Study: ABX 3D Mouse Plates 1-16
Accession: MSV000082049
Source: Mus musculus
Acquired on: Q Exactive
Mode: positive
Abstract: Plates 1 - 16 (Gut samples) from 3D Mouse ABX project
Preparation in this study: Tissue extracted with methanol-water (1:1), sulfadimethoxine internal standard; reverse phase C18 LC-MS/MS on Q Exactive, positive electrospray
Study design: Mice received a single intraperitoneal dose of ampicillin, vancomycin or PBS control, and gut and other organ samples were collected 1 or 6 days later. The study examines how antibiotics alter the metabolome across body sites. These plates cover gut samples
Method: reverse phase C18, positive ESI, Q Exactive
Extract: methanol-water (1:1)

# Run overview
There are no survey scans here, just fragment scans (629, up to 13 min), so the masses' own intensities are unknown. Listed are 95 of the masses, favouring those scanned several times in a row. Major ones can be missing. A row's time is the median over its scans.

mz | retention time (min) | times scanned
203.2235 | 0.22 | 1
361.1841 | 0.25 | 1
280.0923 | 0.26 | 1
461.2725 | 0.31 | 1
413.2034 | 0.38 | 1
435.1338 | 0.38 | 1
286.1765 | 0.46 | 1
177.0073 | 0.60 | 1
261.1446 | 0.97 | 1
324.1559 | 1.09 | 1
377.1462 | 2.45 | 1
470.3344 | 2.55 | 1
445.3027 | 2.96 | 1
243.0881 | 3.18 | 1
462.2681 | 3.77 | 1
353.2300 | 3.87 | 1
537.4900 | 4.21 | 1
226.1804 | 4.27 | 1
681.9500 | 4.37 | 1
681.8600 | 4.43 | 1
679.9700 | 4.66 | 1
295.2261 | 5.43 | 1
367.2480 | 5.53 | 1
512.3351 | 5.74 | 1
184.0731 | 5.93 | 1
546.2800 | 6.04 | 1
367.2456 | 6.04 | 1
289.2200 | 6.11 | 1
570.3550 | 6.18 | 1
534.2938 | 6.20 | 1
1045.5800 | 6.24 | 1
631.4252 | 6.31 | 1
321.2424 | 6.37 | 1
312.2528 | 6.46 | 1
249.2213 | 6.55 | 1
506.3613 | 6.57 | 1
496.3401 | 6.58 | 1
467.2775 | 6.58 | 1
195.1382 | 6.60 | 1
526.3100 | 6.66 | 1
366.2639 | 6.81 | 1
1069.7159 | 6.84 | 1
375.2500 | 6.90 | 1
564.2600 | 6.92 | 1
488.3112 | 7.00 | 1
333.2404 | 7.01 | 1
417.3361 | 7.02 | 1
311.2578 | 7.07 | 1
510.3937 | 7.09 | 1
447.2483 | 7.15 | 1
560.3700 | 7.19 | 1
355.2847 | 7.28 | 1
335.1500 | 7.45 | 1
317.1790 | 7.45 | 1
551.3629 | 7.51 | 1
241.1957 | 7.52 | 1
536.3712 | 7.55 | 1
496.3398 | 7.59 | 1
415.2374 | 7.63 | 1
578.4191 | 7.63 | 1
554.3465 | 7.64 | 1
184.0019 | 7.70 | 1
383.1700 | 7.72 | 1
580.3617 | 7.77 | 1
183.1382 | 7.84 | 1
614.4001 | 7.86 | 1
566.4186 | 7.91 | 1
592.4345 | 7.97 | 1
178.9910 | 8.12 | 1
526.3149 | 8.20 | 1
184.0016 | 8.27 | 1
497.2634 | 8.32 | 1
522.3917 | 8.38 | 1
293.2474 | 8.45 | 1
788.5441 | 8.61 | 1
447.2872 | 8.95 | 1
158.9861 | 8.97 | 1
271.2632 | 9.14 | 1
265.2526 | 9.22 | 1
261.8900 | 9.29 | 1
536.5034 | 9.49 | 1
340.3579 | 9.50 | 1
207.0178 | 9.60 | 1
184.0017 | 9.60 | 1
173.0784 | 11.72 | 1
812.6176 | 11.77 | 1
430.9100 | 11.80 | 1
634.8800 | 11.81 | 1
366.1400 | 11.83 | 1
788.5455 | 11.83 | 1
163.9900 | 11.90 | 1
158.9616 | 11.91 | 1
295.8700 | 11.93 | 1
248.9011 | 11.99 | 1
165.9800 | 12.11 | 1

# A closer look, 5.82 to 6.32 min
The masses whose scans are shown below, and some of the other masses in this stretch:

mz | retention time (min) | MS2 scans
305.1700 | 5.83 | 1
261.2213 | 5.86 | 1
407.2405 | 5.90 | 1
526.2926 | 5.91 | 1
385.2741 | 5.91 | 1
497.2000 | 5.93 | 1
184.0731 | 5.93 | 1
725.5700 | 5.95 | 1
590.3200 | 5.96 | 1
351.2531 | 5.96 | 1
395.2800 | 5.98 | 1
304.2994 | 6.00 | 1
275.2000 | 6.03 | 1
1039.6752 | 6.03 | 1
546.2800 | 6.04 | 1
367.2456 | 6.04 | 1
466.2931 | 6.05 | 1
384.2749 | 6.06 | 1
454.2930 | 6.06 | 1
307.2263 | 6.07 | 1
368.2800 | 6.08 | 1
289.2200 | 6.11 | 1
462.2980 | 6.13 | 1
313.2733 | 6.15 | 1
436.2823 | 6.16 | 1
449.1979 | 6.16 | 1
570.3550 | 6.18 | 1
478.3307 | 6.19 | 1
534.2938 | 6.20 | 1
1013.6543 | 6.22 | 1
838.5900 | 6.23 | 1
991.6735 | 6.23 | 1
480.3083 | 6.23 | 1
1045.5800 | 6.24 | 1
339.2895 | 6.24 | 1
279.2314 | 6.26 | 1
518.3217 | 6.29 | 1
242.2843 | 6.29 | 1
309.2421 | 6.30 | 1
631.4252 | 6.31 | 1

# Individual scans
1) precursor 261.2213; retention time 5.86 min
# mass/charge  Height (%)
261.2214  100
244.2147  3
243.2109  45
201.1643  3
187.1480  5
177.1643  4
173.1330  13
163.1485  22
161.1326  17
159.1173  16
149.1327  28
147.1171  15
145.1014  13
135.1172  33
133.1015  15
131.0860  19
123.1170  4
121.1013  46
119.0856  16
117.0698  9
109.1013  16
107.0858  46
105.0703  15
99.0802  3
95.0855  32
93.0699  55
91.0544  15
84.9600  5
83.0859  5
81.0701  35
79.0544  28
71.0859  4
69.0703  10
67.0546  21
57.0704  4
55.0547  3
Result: Composition C18H29O+; not identified further.
Annotated peaks: 55.0547: C4H7+ | 57.0704: C4H9+ | 67.0546: C5H7+ | 69.0703: C5H9+ | 71.0859: C5H11+ | 79.0544: C6H7+ | 81.0701: C6H9+ | 83.0859: C6H11+ | 91.0544: C7H7+ | 93.0699: C7H9+ | 95.0855: C7H11+ | 99.0802: C6H11O+ | 105.0703: C8H9+ | 107.0858: C8H11+ | 109.1013: C8H13+ | 117.0698: C9H9+ | 119.0856: C9H11+ | 121.1013: C9H13+ | 123.1170: C9H15+ | 131.0860: C10H11+ | 133.1015: C10H13+ | 135.1172: C10H15+ | 145.1014: C11H13+ | 147.1171: C11H15+ | 149.1327: C11H17+ | 159.1173: C12H15+ | 161.1326: C12H17+ | 163.1485: C12H19+ | 173.1330: C13H17+ | 177.1643: C13H21+ | 187.1480: C14H19+ | 201.1643: C15H21+ | 243.2109: C18H27+ | 261.2214: C18H29O+ (precursor)

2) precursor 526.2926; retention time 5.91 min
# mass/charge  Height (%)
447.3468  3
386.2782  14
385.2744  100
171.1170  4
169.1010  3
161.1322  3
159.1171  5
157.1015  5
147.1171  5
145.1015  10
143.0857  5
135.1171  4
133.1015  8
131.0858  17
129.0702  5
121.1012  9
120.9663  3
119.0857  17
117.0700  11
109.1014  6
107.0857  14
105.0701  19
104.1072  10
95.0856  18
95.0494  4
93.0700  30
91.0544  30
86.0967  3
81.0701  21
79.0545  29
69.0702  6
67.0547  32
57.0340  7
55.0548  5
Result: Lipid: LPE 22:6 (C27H44NO7P, [M+H]+).
Annotated peaks: 55.0548: C4H7+ | 57.0340: C3H5O+ | 67.0547: C5H7+ | 69.0702: C5H9+ | 79.0545: C6H7+ | 81.0701: C6H9+ | 91.0544: C7H7+ | 93.0700: C7H9+ | 95.0856: C7H11+ | 105.0701: C8H9+ | 107.0857: C8H11+ | 109.1014: C8H13+ | 117.0700: C9H9+ | 119.0857: C9H11+ | 121.1012: C9H13+ | 129.0702: C10H9+ | 131.0858: C10H11+ | 133.1015: C10H13+ | 143.0857: C11H11+ | 145.1015: C11H13+ | 147.1171: C11H15+ | 157.1015: C12H13+ | 159.1171: C12H15+ | 385.2744: C25H37O3+

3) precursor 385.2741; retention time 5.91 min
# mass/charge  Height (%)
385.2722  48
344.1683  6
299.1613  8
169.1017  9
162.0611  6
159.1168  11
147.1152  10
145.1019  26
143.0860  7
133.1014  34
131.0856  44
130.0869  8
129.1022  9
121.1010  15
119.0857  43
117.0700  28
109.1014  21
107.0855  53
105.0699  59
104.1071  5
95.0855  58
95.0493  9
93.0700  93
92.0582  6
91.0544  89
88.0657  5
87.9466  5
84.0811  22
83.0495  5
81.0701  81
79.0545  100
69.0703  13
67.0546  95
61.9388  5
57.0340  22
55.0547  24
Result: Precursor ion composition C25H37O3+; no structure assigned.
Annotated peaks: 55.0547: C4H7+ | 57.0340: C3H5O+ | 67.0546: C5H7+ | 69.0703: C5H9+ | 79.0545: C6H7+ | 81.0701: C6H9+ | 83.0495: C5H7O+ | 91.0544: C7H7+ | 93.0700: C7H9+ | 95.0493: C6H7O+ | 95.0855: C7H11+ | 105.0699: C8H9+ | 107.0855: C8H11+ | 109.1014: C8H13+ | 117.0700: C9H9+ | 119.0857: C9H11+ | 121.1010: C9H13+ | 131.0856: C10H11+ | 133.1014: C10H13+ | 143.0860: C11H11+ | 145.1019: C11H13+ | 159.1168: C12H15+ | 169.1017: C13H13+ | 385.2722: C25H37O3+ (precursor)

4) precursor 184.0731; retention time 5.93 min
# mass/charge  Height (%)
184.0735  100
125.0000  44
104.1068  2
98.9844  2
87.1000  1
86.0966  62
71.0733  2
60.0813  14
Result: Composition C5H15NO4P+; not identified further.
Annotated peaks: 60.0813: C3H10N+ | 86.0966: C5H12N+ | 125.0000: C2H6O4P+ | 184.0735: C5H15NO4P+ (precursor)

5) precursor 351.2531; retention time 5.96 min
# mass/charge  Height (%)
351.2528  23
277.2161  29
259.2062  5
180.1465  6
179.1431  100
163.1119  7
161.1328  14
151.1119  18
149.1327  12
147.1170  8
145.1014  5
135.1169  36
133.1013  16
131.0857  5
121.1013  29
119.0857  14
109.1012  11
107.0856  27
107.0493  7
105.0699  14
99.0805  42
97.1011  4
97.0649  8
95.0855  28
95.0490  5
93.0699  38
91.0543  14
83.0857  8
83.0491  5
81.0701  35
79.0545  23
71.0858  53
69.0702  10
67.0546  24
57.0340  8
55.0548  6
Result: Composition C21H35O4+; not identified further.
Annotated peaks: 55.0548: C4H7+ | 57.0340: C3H5O+ | 67.0546: C5H7+ | 69.0702: C5H9+ | 71.0858: C5H11+ | 79.0545: C6H7+ | 81.0701: C6H9+ | 83.0491: C5H7O+ | 83.0857: C6H11+ | 91.0543: C7H7+ | 93.0699: C7H9+ | 95.0490: C6H7O+ | 95.0855: C7H11+ | 97.0649: C6H9O+ | 97.1011: C7H13+ | 99.0805: C6H11O+ | 105.0699: C8H9+ | 107.0493: C7H7O+ | 107.0856: C8H11+ | 109.1012: C8H13+ | 119.0857: C9H11+ | 121.1013: C9H13+ | 131.0857: C10H11+ | 133.1013: C10H13+ | 135.1169: C10H15+ | 145.1014: C11H13+ | 147.1170: C11H15+ | 149.1327: C11H17+ | 151.1119: C10H15O+ | 161.1328: C12H17+ | 163.1119: C11H15O+ | 179.1431: C12H19O+ | 259.2062: C18H27O+ | 277.2161: C18H29O2+ | 351.2528: C21H35O4+ (precursor)

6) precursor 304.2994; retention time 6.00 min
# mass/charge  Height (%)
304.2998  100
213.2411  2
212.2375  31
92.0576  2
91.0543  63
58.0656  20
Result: [M]+ of C21H38N: Benzododecinium, CCCCCCCCCCCC[N+](C)(C)Cc1ccccc1, or an isomer much like it.
Annotated peaks: 58.0656: C3H8N+ | 91.0543: C7H7+ | 212.2375: C14H30N+ | 304.2998: C21H38N+ (precursor)

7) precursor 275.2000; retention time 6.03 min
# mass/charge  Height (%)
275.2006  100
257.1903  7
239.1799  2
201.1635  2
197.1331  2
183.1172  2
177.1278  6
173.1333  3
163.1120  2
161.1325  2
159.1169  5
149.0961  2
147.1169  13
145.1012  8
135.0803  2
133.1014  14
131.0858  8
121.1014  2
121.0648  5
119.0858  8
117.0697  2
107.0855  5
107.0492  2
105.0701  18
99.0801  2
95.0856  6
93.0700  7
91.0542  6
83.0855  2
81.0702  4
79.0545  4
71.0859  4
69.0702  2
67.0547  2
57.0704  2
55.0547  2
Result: Composition C18H27O2+; not identified further. Likely class: Fatty Acyls.
Annotated peaks: 55.0547: C4H7+ | 57.0704: C4H9+ | 67.0547: C5H7+ | 69.0702: C5H9+ | 71.0859: C5H11+ | 79.0545: C6H7+ | 81.0702: C6H9+ | 83.0855: C6H11+ | 91.0542: C7H7+ | 93.0700: C7H9+ | 95.0856: C7H11+ | 99.0801: C6H11O+ | 105.0701: C8H9+ | 107.0492: C7H7O+ | 107.0855: C8H11+ | 117.0697: C9H9+ | 119.0858: C9H11+ | 121.0648: C8H9O+ | 121.1014: C9H13+ | 131.0858: C10H11+ | 133.1014: C10H13+ | 135.0803: C9H11O+ | 145.1012: C11H13+ | 147.1169: C11H15+ | 149.0961: C10H13O+ | 159.1169: C12H15+ | 161.1325: C12H17+ | 163.1120: C11H15O+ | 173.1333: C13H17+ | 177.1278: C12H17O+ | 197.1331: C15H17+ | 201.1635: C15H21+ | 239.1799: C18H23+ | 257.1903: C18H25O+ | 275.2006: C18H27O2+ (precursor)

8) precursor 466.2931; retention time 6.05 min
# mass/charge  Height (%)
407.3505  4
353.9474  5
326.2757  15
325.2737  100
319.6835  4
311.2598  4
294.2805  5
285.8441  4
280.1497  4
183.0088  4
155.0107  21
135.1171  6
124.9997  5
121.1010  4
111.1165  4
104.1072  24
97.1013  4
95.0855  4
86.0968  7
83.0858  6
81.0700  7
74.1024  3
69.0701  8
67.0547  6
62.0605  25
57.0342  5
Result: Level 3: LPE 17:1 | C22H44NO7P | [M+H]+. The chain is known only by its carbons and double bonds.
Annotated peaks: 57.0342: C3H5O+ | 62.0605: C2H8NO+ | 67.0547: C5H7+ | 69.0701: C5H9+ | 81.0700: C6H9+ | 83.0858: C6H11+ | 135.1171: C10H15+ | 155.0107: C3H8O5P+ | 294.2805: C19H36NO+ | 311.2598: C19H35O3+ | 325.2737: C20H37O3+

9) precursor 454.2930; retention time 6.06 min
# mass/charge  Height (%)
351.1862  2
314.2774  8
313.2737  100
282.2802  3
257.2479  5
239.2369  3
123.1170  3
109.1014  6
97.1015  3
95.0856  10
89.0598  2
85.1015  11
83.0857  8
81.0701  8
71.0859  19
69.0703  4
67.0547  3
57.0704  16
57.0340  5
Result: Lipid: LPE 16:0 (C21H44NO7P, [M+H]+).
Annotated peaks: 57.0340: C3H5O+ | 57.0704: C4H9+ | 69.0703: C5H9+ | 71.0859: C5H11+ | 81.0701: C6H9+ | 83.0857: C6H11+ | 85.1015: C6H13+ | 95.0856: C7H11+ | 109.1014: C8H13+ | 257.2479: C16H33O2+ | 313.2737: C19H37O3+

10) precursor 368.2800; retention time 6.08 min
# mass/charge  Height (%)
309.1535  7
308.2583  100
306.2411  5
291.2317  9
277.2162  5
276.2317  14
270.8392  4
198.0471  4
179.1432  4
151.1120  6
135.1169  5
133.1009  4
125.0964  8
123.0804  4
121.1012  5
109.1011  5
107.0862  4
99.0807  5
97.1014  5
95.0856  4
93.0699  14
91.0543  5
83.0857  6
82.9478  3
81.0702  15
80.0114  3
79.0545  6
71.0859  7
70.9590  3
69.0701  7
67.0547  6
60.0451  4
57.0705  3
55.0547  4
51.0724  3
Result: Composition C21H38NO4+; not identified further.
Annotated peaks: 60.0451: C2H6NO+ | 67.0547: C5H7+ | 69.0701: C5H9+ | 71.0859: C5H11+ | 79.0545: C6H7+ | 81.0702: C6H9+ | 83.0857: C6H11+ | 91.0543: C7H7+ | 93.0699: C7H9+ | 95.0856: C7H11+ | 97.1014: C7H13+ | 99.0807: C6H11O+ | 109.1011: C8H13+ | 121.1012: C9H13+ | 125.0964: C8H13O+ | 133.1009: C10H13+ | 135.1169: C10H15+ | 151.1120: C10H15O+ | 276.2317: C18H30NO+ | 277.2162: C18H29O2+ | 291.2317: C19H31O2+ | 308.2583: C19H34NO2+

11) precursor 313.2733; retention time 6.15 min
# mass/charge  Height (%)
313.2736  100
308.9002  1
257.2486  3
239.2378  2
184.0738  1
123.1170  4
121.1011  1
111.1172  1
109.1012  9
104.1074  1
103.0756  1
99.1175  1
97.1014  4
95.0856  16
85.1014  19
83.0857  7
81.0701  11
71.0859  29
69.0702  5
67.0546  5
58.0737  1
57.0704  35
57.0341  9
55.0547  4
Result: Composition C19H37O3+; not identified further. Likely class: Glycerolipids.
Annotated peaks: 55.0547: C4H7+ | 57.0341: C3H5O+ | 57.0704: C4H9+ | 67.0546: C5H7+ | 69.0702: C5H9+ | 71.0859: C5H11+ | 81.0701: C6H9+ | 83.0857: C6H11+ | 85.1014: C6H13+ | 95.0856: C7H11+ | 97.1014: C7H13+ | 109.1012: C8H13+ | 123.1170: C9H15+ | 239.2378: C16H31O+ | 257.2486: C16H33O2+ | 313.2736: C19H37O3+ (precursor)

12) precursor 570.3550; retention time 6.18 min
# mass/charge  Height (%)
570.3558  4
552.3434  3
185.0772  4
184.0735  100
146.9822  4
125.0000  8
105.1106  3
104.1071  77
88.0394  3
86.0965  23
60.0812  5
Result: Ion C30H53NO7P+, likely [M+H]+ of C30H52NO7P; structure open. Likely class: Glycerophospholipids.
Annotated peaks: 60.0812: C3H10N+ | 86.0965: C5H12N+ | 104.1071: C5H14NO+ | 125.0000: C2H6O4P+ | 184.0735: C5H15NO4P+ | 570.3558: C30H53NO7P+ (precursor)

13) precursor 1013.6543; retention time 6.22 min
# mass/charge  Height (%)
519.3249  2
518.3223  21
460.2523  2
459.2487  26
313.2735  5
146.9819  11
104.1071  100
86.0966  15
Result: Composition C48H100N2NaO14P2+; not identified further. Likely class: Glycerophospholipids.
Annotated peaks: 86.0966: C5H12N+ | 104.1071: C5H14NO+ | 146.9819: C2H5NaO4P+

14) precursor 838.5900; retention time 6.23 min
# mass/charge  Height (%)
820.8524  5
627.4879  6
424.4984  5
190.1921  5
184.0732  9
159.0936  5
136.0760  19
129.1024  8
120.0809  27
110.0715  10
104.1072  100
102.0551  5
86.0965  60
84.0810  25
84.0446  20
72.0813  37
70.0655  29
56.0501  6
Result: Small ions: 136.0760 C8H10NO+, 129.1024 C6H13N2O+, 120.0809 C8H10N+, 110.0715 C5H8N3+, 104.1072 C5H14NO+, 102.0551 C4H8NO2+, 86.0965 C5H12N+, 84.0810 C5H10N+, 84.0446 C4H6NO+, 72.0813 C4H10N+, 70.0655 C4H8N+, 56.0501 C3H6N+.

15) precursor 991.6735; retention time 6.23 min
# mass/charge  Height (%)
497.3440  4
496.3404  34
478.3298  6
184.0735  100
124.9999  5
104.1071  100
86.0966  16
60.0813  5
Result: Composition C48H101N2O14P2+; not identified further.
Annotated peaks: 60.0813: C3H10N+ | 86.0966: C5H12N+ | 104.1071: C5H14NO+ | 124.9999: C2H6O4P+ | 184.0735: C5H15NO4P+ | 478.3298: C24H49NO6P+ | 496.3404: C24H51NO7P+

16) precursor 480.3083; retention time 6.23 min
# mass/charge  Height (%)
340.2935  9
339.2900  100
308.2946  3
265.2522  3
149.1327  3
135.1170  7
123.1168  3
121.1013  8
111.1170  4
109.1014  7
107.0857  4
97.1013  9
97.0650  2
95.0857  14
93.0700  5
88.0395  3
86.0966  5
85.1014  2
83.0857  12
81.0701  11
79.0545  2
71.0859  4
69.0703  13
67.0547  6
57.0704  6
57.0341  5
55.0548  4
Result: Lipid: LPE 18:1 (C23H46NO7P, [M+H]+).
Annotated peaks: 55.0548: C4H7+ | 57.0341: C3H5O+ | 57.0704: C4H9+ | 67.0547: C5H7+ | 69.0703: C5H9+ | 71.0859: C5H11+ | 81.0701: C6H9+ | 83.0857: C6H11+ | 93.0700: C7H9+ | 95.0857: C7H11+ | 97.1013: C7H13+ | 107.0857: C8H11+ | 109.1014: C8H13+ | 111.1170: C8H15+ | 121.1013: C9H13+ | 135.1170: C10H15+ | 339.2900: C21H39O3+

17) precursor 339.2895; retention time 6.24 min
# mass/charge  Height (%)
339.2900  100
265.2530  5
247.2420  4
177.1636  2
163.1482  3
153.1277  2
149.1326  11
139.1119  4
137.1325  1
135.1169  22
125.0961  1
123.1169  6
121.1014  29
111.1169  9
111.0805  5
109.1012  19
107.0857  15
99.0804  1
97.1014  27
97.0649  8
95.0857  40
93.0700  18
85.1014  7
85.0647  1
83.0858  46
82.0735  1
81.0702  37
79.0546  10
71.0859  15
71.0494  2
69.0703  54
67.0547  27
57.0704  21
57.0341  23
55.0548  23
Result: Composition C21H39O3+; not identified further. Likely class: Glycerolipids.
Annotated peaks: 55.0548: C4H7+ | 57.0341: C3H5O+ | 57.0704: C4H9+ | 67.0547: C5H7+ | 69.0703: C5H9+ | 71.0859: C5H11+ | 79.0546: C6H7+ | 81.0702: C6H9+ | 83.0858: C6H11+ | 85.1014: C6H13+ | 93.0700: C7H9+ | 95.0857: C7H11+ | 97.0649: C6H9O+ | 97.1014: C7H13+ | 107.0857: C8H11+ | 109.1012: C8H13+ | 111.0805: C7H11O+ | 111.1169: C8H15+ | 121.1014: C9H13+ | 123.1169: C9H15+ | 135.1169: C10H15+ | 139.1119: C9H15O+ | 149.1326: C11H17+ | 163.1482: C12H19+ | 247.2420: C18H31+ | 265.2530: C18H33O+ | 339.2900: C21H39O3+ (precursor)

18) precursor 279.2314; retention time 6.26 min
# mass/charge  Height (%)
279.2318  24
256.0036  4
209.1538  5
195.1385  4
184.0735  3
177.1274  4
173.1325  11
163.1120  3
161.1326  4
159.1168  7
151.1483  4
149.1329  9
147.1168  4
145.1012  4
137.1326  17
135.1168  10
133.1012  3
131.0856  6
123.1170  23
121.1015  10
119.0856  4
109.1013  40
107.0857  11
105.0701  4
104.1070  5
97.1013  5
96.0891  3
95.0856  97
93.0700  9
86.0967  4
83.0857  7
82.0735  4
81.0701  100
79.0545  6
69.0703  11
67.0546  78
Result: Composition C18H31O2+; not identified further. Likely class: Fatty Acyls.
Annotated peaks: 67.0546: C5H7+ | 69.0703: C5H9+ | 79.0545: C6H7+ | 81.0701: C6H9+ | 83.0857: C6H11+ | 93.0700: C7H9+ | 95.0856: C7H11+ | 97.1013: C7H13+ | 107.0857: C8H11+ | 109.1013: C8H13+ | 121.1015: C9H13+ | 123.1170: C9H15+ | 131.0856: C10H11+ | 135.1168: C10H15+ | 137.1326: C10H17+ | 149.1329: C11H17+ | 151.1483: C11H19+ | 209.1538: C13H21O2+ | 279.2318: C18H31O2+ (precursor)

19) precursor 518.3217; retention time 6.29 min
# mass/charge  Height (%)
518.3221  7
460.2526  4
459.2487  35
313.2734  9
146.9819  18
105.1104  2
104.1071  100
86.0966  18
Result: LPC 16:0, C24H50NO7P, [M+Na]+ (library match). (lysophosphatidylcholine).
Annotated peaks: 86.0966: C5H12N+ | 104.1071: C5H14NO+ | 146.9819: C2H5NaO4P+ | 313.2734: C19H37O3+ | 459.2487: C21H41NaO7P+ | 518.3221: C24H50NNaO7P+ (precursor)

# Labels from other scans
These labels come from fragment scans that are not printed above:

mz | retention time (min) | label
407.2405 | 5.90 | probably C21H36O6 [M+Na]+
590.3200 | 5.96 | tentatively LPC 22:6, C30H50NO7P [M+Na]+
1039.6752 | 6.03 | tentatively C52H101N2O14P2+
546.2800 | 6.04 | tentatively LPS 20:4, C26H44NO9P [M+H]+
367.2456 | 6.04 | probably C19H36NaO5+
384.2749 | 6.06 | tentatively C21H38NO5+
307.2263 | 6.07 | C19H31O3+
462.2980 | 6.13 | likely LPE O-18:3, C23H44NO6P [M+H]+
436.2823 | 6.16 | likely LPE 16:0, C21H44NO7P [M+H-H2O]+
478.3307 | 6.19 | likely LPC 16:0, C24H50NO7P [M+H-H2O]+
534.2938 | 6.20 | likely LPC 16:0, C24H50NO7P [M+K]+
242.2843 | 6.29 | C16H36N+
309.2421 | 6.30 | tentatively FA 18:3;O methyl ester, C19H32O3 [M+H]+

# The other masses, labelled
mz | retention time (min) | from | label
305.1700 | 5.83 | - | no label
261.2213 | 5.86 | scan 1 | C18H29O+
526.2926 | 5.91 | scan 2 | LPE 22:6, C27H44NO7P [M+H]+
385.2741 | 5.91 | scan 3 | C25H37O3+
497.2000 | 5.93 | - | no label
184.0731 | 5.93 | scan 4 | C5H15NO4P+
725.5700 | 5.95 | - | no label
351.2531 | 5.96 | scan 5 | C21H35O4+
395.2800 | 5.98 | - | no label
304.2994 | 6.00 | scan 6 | Benzododecinium or an isomer, C21H38N [M]+, usually a lab contaminant
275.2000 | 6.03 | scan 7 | C18H27O2+
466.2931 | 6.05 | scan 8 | LPE 17:1, C22H44NO7P [M+H]+
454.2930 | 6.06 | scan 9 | LPE 16:0, C21H44NO7P [M+H]+
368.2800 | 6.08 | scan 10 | C21H38NO4+
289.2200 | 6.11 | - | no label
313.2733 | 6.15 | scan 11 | C19H37O3+
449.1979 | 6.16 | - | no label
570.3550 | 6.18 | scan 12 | probably C30H52NO7P [M+H]+
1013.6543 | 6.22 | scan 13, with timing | probably [2M+Na]+ of the molecule that gives 518.3217 (putatively LPC 16:0)
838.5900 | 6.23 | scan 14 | no label
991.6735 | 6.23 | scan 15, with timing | probably [2M+H]+ of the molecule that gives 518.3217 (putatively LPC 16:0)
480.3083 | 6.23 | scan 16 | LPE 18:1, C23H46NO7P [M+H]+
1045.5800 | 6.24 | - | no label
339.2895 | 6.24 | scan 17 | C21H39O3+
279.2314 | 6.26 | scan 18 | C18H31O2+
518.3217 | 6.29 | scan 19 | putatively LPC 16:0, C24H50NO7P [M+Na]+
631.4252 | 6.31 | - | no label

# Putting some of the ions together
- At 6.29 min, 3 masses probably come from one molecule, putatively LPC 16:0 (C24H50NO7P): 518.3217 [M+Na]+, 991.6735 [2M+H]+ and 1013.6543 [2M+Na]+.